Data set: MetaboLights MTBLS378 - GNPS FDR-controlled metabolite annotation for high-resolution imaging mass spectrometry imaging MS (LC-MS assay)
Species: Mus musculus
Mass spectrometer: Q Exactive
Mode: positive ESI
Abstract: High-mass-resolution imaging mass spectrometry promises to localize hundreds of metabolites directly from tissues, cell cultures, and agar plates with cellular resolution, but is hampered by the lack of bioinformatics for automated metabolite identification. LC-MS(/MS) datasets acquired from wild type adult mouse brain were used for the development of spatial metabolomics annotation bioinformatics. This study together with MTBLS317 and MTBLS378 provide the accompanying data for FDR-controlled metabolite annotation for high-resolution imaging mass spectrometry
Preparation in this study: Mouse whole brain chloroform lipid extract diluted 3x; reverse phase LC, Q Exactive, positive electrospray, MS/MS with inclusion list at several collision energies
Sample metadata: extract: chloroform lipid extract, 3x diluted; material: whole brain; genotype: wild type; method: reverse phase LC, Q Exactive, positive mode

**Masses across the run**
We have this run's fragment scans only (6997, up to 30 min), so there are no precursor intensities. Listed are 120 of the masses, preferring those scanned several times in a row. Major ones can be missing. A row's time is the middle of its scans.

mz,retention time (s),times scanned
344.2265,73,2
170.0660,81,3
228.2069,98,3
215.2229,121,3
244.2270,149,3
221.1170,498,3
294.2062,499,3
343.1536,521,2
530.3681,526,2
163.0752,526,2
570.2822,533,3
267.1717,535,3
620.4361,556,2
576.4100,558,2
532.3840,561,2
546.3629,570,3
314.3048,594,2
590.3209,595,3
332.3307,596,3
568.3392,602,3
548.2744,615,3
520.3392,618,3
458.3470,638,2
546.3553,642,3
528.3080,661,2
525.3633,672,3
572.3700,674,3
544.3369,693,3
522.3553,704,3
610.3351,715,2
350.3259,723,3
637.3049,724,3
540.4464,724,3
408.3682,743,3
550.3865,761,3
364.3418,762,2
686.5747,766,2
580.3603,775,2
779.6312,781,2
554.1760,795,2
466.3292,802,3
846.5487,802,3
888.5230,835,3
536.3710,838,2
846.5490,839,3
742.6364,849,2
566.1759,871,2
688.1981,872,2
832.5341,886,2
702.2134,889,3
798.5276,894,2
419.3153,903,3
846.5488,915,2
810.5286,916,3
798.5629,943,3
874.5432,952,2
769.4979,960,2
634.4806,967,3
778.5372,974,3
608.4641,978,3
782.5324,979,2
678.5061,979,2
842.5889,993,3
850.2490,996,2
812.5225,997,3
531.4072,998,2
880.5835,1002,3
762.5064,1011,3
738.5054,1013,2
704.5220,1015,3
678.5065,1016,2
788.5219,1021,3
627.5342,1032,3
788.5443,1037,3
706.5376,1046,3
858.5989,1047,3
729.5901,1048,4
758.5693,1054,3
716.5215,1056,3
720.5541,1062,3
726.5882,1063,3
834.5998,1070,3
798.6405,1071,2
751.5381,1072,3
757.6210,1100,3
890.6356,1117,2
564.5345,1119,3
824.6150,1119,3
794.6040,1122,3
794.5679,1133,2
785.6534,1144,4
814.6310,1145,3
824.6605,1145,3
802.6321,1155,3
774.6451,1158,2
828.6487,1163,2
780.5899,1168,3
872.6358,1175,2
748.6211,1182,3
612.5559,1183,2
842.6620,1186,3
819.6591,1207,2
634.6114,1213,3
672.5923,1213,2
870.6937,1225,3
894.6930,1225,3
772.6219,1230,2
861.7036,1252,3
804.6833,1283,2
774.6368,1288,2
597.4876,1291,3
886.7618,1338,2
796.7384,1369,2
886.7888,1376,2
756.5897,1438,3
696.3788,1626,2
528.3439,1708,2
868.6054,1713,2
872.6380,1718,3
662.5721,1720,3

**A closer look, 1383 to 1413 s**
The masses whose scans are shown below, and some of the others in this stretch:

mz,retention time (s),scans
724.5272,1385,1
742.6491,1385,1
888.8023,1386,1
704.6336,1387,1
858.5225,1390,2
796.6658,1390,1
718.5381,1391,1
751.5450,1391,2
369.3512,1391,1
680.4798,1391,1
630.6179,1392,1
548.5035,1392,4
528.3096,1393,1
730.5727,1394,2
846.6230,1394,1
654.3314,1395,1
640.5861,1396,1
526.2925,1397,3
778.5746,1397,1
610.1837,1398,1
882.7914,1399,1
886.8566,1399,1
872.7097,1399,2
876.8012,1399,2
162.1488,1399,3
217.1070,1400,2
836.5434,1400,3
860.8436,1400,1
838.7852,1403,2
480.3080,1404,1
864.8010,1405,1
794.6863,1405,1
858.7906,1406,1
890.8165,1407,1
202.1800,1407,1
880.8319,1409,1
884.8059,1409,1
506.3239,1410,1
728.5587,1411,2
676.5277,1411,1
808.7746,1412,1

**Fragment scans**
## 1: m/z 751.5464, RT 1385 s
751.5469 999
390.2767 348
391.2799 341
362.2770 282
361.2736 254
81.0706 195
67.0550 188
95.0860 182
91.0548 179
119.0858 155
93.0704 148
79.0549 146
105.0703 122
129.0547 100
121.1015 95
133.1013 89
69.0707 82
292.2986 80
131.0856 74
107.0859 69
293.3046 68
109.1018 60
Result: Ion formula probably C43H77NO7P+. The selected precursor is its M+1 isotope peak.

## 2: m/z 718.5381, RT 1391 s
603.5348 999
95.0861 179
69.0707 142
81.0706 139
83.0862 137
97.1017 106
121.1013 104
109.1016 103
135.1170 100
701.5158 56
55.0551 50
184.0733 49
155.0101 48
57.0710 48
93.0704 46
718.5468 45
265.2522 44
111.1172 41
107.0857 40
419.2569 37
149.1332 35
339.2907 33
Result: Composition C39H77NO8P+; not identified further. Class: Glycerophospholipids.
Assigned peaks:
- 718.5468 C39H77NO8P+ (precursor)
- 701.5158 C39H74O8P+
- 155.0101 C3H8O5P+
- 135.1170 C10H15+
- 121.1013 C9H13+
- 111.1172 C8H15+
- 109.1016 C8H13+
- 97.1017 C7H13+
- 95.0861 C7H11+
- 93.0704 C7H9+
- 83.0862 C6H11+
- 81.0706 C6H9+
- 69.0707 C5H9+
- 57.0710 C4H9+
- 55.0551 C4H7+

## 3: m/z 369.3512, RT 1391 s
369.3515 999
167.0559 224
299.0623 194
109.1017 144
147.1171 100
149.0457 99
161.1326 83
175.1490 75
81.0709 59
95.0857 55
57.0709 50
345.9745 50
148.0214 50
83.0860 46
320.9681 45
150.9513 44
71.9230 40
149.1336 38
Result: Low-mass fragments fit 161.1326 C12H17+, 149.1336 C11H17+, 147.1171 C11H15+, 109.1017 C8H13+, 95.0857 C7H11+, 83.0860 C6H11+, 81.0709 C6H9+.

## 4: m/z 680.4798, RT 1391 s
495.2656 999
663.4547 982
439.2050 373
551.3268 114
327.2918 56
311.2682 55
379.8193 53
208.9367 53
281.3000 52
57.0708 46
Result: Ion formula probably C42H67NO4P+. Class: Organic phosphoric acids and derivatives.
Assigned peaks:
- 663.4547 C42H64O4P+
- 439.2050 C26H32O4P+
- 57.0708 C4H9+

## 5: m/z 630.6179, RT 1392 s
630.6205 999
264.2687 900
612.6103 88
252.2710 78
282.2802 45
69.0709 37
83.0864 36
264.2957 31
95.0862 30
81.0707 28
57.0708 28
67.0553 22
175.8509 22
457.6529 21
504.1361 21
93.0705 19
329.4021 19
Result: [M+H-H2O]+ of Cer 18:1;O2/24:1, C42H81NO3 (rule-based lipid annotation).
Assigned peaks:
- 630.6205 C42H80NO2+ (precursor)
- 612.6103 C42H78NO+
- 282.2802 C18H36NO+
- 264.2687 C18H34N+
- 83.0864 C6H11+
- 69.0709 C5H9+

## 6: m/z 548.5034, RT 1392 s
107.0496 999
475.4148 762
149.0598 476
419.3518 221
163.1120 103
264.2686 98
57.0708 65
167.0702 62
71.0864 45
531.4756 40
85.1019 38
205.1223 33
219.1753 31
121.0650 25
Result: [M+NH4]+ of C35H62O3; probably Irganox 1076, CCCCCCCCCCCCCCCCCCOC(=O)CCc1cc(C(C)(C)C)c(O)c(C(C)(C)C)c1 or a near isomer. Class: Fatty Acyls.
Assigned peaks:
- 475.4148 C31H55O3+
- 264.2686 C18H34N+
- 167.0702 C9H11O3+
- 163.1120 C11H15O+
- 149.0598 C9H9O2+
- 107.0496 C7H7O+
- 71.0864 C5H11+
- 57.0708 C4H9+

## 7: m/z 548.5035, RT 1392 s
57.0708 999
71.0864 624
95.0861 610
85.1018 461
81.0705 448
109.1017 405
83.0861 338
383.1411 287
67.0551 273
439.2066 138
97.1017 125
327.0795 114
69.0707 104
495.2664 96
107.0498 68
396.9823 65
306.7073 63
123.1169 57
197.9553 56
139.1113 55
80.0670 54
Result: Ion formula probably C35H66NO3+.
Assigned peaks:
- 139.1113 C9H15O+
- 123.1169 C9H15+
- 109.1017 C8H13+
- 107.0498 C7H7O+
- 97.1017 C7H13+
- 95.0861 C7H11+
- 85.1018 C6H13+
- 83.0861 C6H11+
- 81.0705 C6H9+
- 71.0864 C5H11+
- 69.0707 C5H9+
- 67.0551 C5H7+
- 57.0708 C4H9+

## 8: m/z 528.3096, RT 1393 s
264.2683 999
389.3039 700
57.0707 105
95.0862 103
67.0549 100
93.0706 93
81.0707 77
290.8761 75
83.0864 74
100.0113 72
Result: Low-mass fragments fit 95.0862 C7H11+, 93.0706 C7H9+, 83.0864 C6H11+, 81.0707 C6H9+, 67.0549 C5H7+, 57.0707 C4H9+.

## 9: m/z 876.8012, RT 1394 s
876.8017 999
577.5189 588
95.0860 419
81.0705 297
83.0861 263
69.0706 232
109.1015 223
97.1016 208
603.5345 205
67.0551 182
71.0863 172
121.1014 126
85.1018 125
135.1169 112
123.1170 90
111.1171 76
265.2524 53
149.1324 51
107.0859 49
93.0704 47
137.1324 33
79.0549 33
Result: triacylglycerol; TG 52:2; C55H102O6; [M+NH4]+. Sum composition; the individual chains are not resolved.
Assigned peaks:
- 876.8017 C55H106NO6+ (precursor)
- 149.1324 C11H17+
- 137.1324 C10H17+
- 135.1169 C10H15+
- 123.1170 C9H15+
- 121.1014 C9H13+
- 111.1171 C8H15+
- 109.1015 C8H13+
- 107.0859 C8H11+
- 97.1016 C7H13+
- 95.0860 C7H11+
- 93.0704 C7H9+
- 85.1018 C6H13+
- 83.0861 C6H11+
- 81.0705 C6H9+
- 79.0549 C6H7+
- 71.0863 C5H11+
- 69.0706 C5H9+
- 67.0551 C5H7+

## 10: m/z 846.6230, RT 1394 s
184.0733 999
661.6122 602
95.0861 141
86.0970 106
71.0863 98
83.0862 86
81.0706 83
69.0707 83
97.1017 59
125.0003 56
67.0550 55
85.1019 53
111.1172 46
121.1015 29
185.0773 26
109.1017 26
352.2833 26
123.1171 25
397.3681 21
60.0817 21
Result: PS 40:1, C46H88NO10P, [M+H]+; phosphatidylserine by its class-specific fragments. Only the total of carbons and double bonds is known.
Assigned peaks:
- 111.1172 C8H15+
- 97.1017 C7H13+
- 95.0861 C7H11+
- 85.1019 C6H13+
- 83.0862 C6H11+
- 81.0706 C6H9+
- 71.0863 C5H11+
- 69.0707 C5H9+
- 67.0550 C5H7+

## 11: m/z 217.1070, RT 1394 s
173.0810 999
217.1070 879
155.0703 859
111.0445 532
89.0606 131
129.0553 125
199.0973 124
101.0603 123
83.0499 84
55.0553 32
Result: Tentatively Lactone G (AA-DEG), O=C1CCCCC(=O)OCCOCCO1 (C10H16O5, [M+H]+).
Assigned peaks:
- 217.1070 C10H17O5+ (precursor)
- 199.0973 C10H15O4+
- 173.0810 C8H13O4+
- 155.0703 C8H11O3+
- 129.0553 C6H9O3+
- 111.0445 C6H7O2+
- 101.0603 C5H9O2+
- 89.0606 C4H9O2+
- 83.0499 C5H7O+
Structure candidates for C10H16O5 [M+H]+, most likely first:
- Lactone G (AA-DEG), O=C1CCCCC(=O)OCCOCCO1: 0.62
- something else: 0.38

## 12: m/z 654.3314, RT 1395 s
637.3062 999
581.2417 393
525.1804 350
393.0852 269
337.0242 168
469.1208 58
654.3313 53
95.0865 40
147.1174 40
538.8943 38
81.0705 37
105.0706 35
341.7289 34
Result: Tentatively CC(C)(C)c1ccc(OP2(=O)OCC3(CO2)COP(=O)(Oc2ccc(C(C)(C)C)cc2C(C)(C)C)OC3)c(C(C)(C)C)c1 or a related isomer (C33H50O8P2, [M+NH4]+).
Assigned peaks:
- 654.3313 C33H54NO8P2+ (precursor)
- 637.3062 C33H51O8P2+
- 525.1804 C25H35O8P2+
- 469.1208 C21H27O8P2+
- 337.0242 C11H15O8P2+
- 95.0865 C7H11+
Structure candidates for C33H50O8P2 [M+NH4]+, most likely first:
- CC(C)(C)c1ccc(OP2(=O)OCC3(CO2)COP(=O)(Oc2ccc(C(C)(C)C)cc2C(C)(C)C)OC3)c(C(C)(C)C)c1: 0.37
- something else: 0.63

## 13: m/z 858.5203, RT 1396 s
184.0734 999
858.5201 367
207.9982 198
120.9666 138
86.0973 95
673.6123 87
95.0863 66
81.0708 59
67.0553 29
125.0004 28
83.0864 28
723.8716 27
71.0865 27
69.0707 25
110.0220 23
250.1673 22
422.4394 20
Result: Composition C46H78NNaO10P+; not identified further. Class: Glycerophospholipids.
Assigned peaks:
- 858.5201 C46H78NNaO10P+ (precursor)
- 207.9982 C3H8NNaO6P+
- 95.0863 C7H11+
- 86.0973 C5H12N+
- 81.0708 C6H9+

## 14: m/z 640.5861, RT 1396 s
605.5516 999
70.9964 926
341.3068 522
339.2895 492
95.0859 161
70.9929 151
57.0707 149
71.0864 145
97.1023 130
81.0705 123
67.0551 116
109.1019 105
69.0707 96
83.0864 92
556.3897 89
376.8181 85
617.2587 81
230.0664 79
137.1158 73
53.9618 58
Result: DG 18:0_18:1, C39H74O5, [M+NH4]+; diacylglycerol by its class-specific fragments.
Assigned peaks:
- 605.5516 C39H73O4+
- 341.3068 C21H41O3+
- 339.2895 C21H39O3+
- 109.1019 C8H13+
- 97.1023 C7H13+
- 95.0859 C7H11+
- 83.0864 C6H11+
- 81.0705 C6H9+
- 71.0864 C5H11+
- 69.0707 C5H9+
- 67.0551 C5H7+
- 57.0707 C4H9+

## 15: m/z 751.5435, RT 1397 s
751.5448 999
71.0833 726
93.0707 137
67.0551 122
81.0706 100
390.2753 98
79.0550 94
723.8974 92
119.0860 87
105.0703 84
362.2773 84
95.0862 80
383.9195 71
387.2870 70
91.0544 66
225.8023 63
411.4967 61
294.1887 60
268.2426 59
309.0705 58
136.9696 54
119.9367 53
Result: Ion formula probably C43H77NO7P+. The selected precursor is its M+1 isotope peak.

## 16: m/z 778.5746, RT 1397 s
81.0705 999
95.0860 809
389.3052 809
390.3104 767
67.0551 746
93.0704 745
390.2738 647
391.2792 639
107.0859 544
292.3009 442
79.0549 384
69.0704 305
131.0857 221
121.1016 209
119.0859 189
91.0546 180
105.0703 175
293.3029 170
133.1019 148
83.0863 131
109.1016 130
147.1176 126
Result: Ion formula probably C45H81NO7P+. Class: Glycerophospholipids.
Assigned peaks:
- 389.3052 C25H41O3+
- 292.3009 C20H38N+
- 147.1176 C11H15+
- 133.1019 C10H13+
- 131.0857 C10H11+
- 121.1016 C9H13+
- 119.0859 C9H11+
- 109.1016 C8H13+
- 107.0859 C8H11+
- 105.0703 C8H9+
- 95.0860 C7H11+
- 93.0704 C7H9+
- 91.0546 C7H7+
- 83.0863 C6H11+
- 81.0705 C6H9+
- 79.0549 C6H7+
- 69.0704 C5H9+
- 67.0551 C5H7+

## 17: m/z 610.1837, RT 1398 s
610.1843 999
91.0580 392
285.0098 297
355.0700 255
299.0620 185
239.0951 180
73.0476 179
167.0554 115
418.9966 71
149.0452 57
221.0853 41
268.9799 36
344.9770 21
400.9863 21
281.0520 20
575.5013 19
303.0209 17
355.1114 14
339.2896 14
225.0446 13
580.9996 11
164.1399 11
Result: Likely siloxane background ion.

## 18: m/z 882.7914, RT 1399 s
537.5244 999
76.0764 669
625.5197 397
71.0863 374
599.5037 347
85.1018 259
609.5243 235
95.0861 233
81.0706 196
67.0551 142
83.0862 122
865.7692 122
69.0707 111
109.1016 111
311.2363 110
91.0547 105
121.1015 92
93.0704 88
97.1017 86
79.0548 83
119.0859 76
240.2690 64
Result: Composition C57H104NO5+; not identified further. Class: Glycerolipids.
Assigned peaks:
- 865.7692 C57H101O5+
- 625.5197 C41H69O4+
- 609.5243 C41H69O3+
- 599.5037 C39H67O4+
- 537.5244 C35H69O3+
- 240.2690 C16H34N+
- 121.1015 C9H13+
- 119.0859 C9H11+
- 109.1016 C8H13+
- 97.1017 C7H13+
- 95.0861 C7H11+
- 93.0704 C7H9+
- 91.0547 C7H7+
- 85.1018 C6H13+
- 83.0862 C6H11+
- 81.0706 C6H9+
- 79.0548 C6H7+
- 71.0863 C5H11+
- 69.0707 C5H9+
- 67.0551 C5H7+

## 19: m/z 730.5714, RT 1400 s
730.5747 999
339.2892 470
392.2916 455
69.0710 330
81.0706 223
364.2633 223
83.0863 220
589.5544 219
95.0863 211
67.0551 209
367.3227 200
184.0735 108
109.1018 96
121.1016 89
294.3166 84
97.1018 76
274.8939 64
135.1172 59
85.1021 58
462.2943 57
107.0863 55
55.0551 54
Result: Composition C41H81NO7P+; not identified further. Class: Glycerophospholipids.
Assigned peaks:
- 730.5747 C41H81NO7P+ (precursor)
- 367.3227 C23H43O3+
- 364.2633 C18H39NO4P+
- 294.3166 C20H40N+
- 135.1172 C10H15+
- 121.1016 C9H13+
- 109.1018 C8H13+
- 107.0863 C8H11+
- 97.1018 C7H13+
- 95.0863 C7H11+
- 85.1021 C6H13+
- 83.0863 C6H11+
- 81.0706 C6H9+
- 69.0710 C5H9+
- 67.0551 C5H7+
- 55.0551 C4H7+

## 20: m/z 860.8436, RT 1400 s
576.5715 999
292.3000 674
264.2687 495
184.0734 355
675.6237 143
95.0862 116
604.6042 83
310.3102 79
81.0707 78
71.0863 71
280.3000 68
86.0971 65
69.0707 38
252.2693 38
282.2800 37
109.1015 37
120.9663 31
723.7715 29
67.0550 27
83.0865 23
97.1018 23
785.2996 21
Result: Low-mass fragments fit 95.0862 C7H11+, 86.0971 C5H12N+, 81.0707 C6H9+, 71.0863 C5H11+.

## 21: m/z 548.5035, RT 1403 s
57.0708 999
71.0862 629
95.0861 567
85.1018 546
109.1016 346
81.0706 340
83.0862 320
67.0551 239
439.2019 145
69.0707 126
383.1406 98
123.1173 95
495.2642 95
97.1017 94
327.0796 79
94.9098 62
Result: Ion formula probably C35H66NO3+.
Assigned peaks:
- 123.1173 C9H15+
- 109.1016 C8H13+
- 97.1017 C7H13+
- 95.0861 C7H11+
- 85.1018 C6H13+
- 83.0862 C6H11+
- 81.0706 C6H9+
- 71.0862 C5H11+
- 69.0707 C5H9+
- 67.0551 C5H7+
- 57.0708 C4H9+

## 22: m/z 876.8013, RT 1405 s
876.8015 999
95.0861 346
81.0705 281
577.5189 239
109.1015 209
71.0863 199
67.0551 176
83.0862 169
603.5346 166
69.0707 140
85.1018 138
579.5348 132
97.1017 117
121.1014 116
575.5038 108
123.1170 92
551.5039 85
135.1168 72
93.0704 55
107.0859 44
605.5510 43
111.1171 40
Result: [M+NH4]+ of TG 52:2, C55H102O6 (rule-based lipid annotation). Sum composition; the individual chains are not resolved.
Assigned peaks:
- 876.8015 C55H106NO6+ (precursor)
- 605.5510 C39H73O4+
- 603.5346 C39H71O4+
- 579.5348 C37H71O4+
- 575.5038 C37H67O4+
- 551.5039 C35H67O4+
- 135.1168 C10H15+
- 123.1170 C9H15+
- 121.1014 C9H13+
- 111.1171 C8H15+
- 109.1015 C8H13+
- 107.0859 C8H11+
- 97.1017 C7H13+
- 95.0861 C7H11+
- 93.0704 C7H9+
- 85.1018 C6H13+
- 83.0862 C6H11+
- 81.0705 C6H9+
- 71.0863 C5H11+
- 69.0707 C5H9+
- 67.0551 C5H7+

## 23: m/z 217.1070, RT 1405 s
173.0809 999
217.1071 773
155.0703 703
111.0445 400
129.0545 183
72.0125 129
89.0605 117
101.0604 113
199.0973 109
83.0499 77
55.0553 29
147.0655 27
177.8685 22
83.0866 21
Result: Composition C10H17O5+; not identified further.
Assigned peaks:
- 217.1071 C10H17O5+ (precursor)
- 199.0973 C10H15O4+
- 173.0809 C8H13O4+
- 155.0703 C8H11O3+
- 129.0545 C6H9O3+
- 111.0445 C6H7O2+
- 101.0604 C5H9O2+
- 89.0605 C4H9O2+
- 83.0499 C5H7O+

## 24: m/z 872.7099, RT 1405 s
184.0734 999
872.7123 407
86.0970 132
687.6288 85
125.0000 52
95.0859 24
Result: PC 42:1, C50H98NO8P, [M+H]+; phosphatidylcholine by its class-specific fragments.
Assigned peaks:
- 872.7123 C50H99NO8P+ (precursor)
- 687.6288 C45H83O4+
- 125.0000 C2H6O4P+
- 86.0970 C5H12N+

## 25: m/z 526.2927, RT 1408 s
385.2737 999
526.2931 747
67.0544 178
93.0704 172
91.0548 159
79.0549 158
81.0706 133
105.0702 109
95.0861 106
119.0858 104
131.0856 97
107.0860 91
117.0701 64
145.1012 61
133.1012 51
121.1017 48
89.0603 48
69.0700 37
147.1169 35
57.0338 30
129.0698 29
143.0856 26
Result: Lipid: LPE 22:6 (C27H44NO7P, [M+H]+).
Assigned peaks:
- 526.2931 C27H45NO7P+ (precursor)
- 145.1012 C11H13+
- 133.1012 C10H13+
- 131.0856 C10H11+
- 121.1017 C9H13+
- 119.0858 C9H11+
- 117.0701 C9H9+
- 107.0860 C8H11+
- 105.0702 C8H9+
- 95.0861 C7H11+
- 93.0704 C7H9+
- 91.0548 C7H7+
- 81.0706 C6H9+
- 79.0549 C6H7+
- 67.0544 C5H7+

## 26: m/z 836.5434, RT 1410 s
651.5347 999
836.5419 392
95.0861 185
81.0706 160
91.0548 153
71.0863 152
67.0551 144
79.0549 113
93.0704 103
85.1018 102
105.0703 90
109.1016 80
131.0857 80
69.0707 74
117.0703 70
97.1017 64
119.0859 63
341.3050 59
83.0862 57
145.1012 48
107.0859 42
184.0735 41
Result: phosphatidylserine; PS 40:6; C46H78NO10P; [M+H]+.
Assigned peaks:
- 836.5419 C46H79NO10P+ (precursor)
- 341.3050 C21H41O3+
- 145.1012 C11H13+
- 131.0857 C10H11+
- 119.0859 C9H11+
- 117.0703 C9H9+
- 109.1016 C8H13+
- 107.0859 C8H11+
- 105.0703 C8H9+
- 97.1017 C7H13+
- 95.0861 C7H11+
- 93.0704 C7H9+
- 91.0548 C7H7+
- 85.1018 C6H13+
- 83.0862 C6H11+
- 81.0706 C6H9+
- 79.0549 C6H7+
- 71.0863 C5H11+
- 69.0707 C5H9+
- 67.0551 C5H7+

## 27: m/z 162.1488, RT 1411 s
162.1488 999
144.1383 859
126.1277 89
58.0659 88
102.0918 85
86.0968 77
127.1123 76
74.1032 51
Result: Composition C8H20NO2+; not identified further.
Assigned peaks:
- 162.1488 C8H20NO2+ (precursor)
- 144.1383 C8H18NO+
- 127.1123 C8H15O+
- 126.1277 C8H16N+
- 102.0918 C5H12NO+
- 86.0968 C5H12N+
- 58.0659 C3H8N+

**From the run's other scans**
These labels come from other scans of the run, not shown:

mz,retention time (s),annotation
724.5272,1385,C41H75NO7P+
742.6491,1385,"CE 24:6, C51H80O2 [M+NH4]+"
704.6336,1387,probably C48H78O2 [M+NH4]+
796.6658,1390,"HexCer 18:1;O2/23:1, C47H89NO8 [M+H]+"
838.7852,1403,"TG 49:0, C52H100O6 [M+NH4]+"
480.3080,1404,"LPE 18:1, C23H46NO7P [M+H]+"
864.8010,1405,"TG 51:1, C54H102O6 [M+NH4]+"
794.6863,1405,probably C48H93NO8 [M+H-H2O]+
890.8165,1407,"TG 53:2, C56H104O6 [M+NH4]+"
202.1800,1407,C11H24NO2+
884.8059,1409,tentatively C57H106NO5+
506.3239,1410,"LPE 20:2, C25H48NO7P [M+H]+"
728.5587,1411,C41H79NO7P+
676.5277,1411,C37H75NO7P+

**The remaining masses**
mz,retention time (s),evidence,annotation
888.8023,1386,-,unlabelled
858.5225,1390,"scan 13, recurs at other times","C46H78NNaO10P+ (perhaps background, or a peak's tail)"
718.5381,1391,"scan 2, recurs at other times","C39H77NO8P+ (perhaps background, or a peak's tail)"
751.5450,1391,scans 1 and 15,perhaps an isotope peak of C43H77NO7P+
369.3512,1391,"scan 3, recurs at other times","unlabelled (perhaps background, or a peak's tail)"
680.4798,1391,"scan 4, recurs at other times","tentatively C42H67NO4P+ (perhaps background, or a peak's tail)"
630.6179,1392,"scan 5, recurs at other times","Cer 18:1;O2/24:1, C42H81NO3 [M+H-H2O]+ (perhaps background, or a peak's tail)"
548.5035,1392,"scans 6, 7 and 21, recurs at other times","likely Irganox 1076 or an isomer, C35H62O3 [M+NH4]+, usually a lab contaminant (perhaps background, or a peak's tail)"
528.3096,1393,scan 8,unlabelled
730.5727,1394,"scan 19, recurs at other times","C41H81NO7P+ (perhaps background, or a peak's tail)"
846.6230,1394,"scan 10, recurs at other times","PS 40:1, C46H88NO10P [M+H]+ (perhaps background, or a peak's tail)"
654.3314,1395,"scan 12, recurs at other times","tentatively CC(C)(C)c1ccc(OP2(=O)OCC3(CO2)COP(=O)(Oc2ccc(C(C)(C)C)cc2C(C)(C)C)OC3)c(C(C)(C)C)c1 or an isomer, C33H50O8P2 [M+NH4]+, usually a lab contaminant (perhaps background, or a peak's tail)"
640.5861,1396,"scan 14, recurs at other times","DG 18:0_18:1, C39H74O5 [M+NH4]+ (perhaps background, or a peak's tail)"
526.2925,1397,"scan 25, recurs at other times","LPE 22:6, C27H44NO7P [M+H]+ (perhaps background, or a peak's tail)"
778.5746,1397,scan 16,tentatively C45H81NO7P+
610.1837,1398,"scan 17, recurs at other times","probably a siloxane background ion (perhaps background, or a peak's tail)"
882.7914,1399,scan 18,C57H104NO5+
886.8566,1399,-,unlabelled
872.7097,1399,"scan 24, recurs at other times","PC 42:1, C50H98NO8P [M+H]+ (perhaps background, or a peak's tail)"
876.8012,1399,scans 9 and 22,"TG 52:2, C55H102O6 [M+NH4]+"
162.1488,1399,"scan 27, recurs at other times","C8H20NO2+ (perhaps background, or a peak's tail)"
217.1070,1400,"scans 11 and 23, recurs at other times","tentatively Lactone G (AA-DEG), C10H16O5 [M+H]+, usually a lab contaminant (perhaps background, or a peak's tail)"
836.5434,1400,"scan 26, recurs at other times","PS 40:6, C46H78NO10P [M+H]+ (perhaps background, or a peak's tail)"
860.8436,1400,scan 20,unlabelled
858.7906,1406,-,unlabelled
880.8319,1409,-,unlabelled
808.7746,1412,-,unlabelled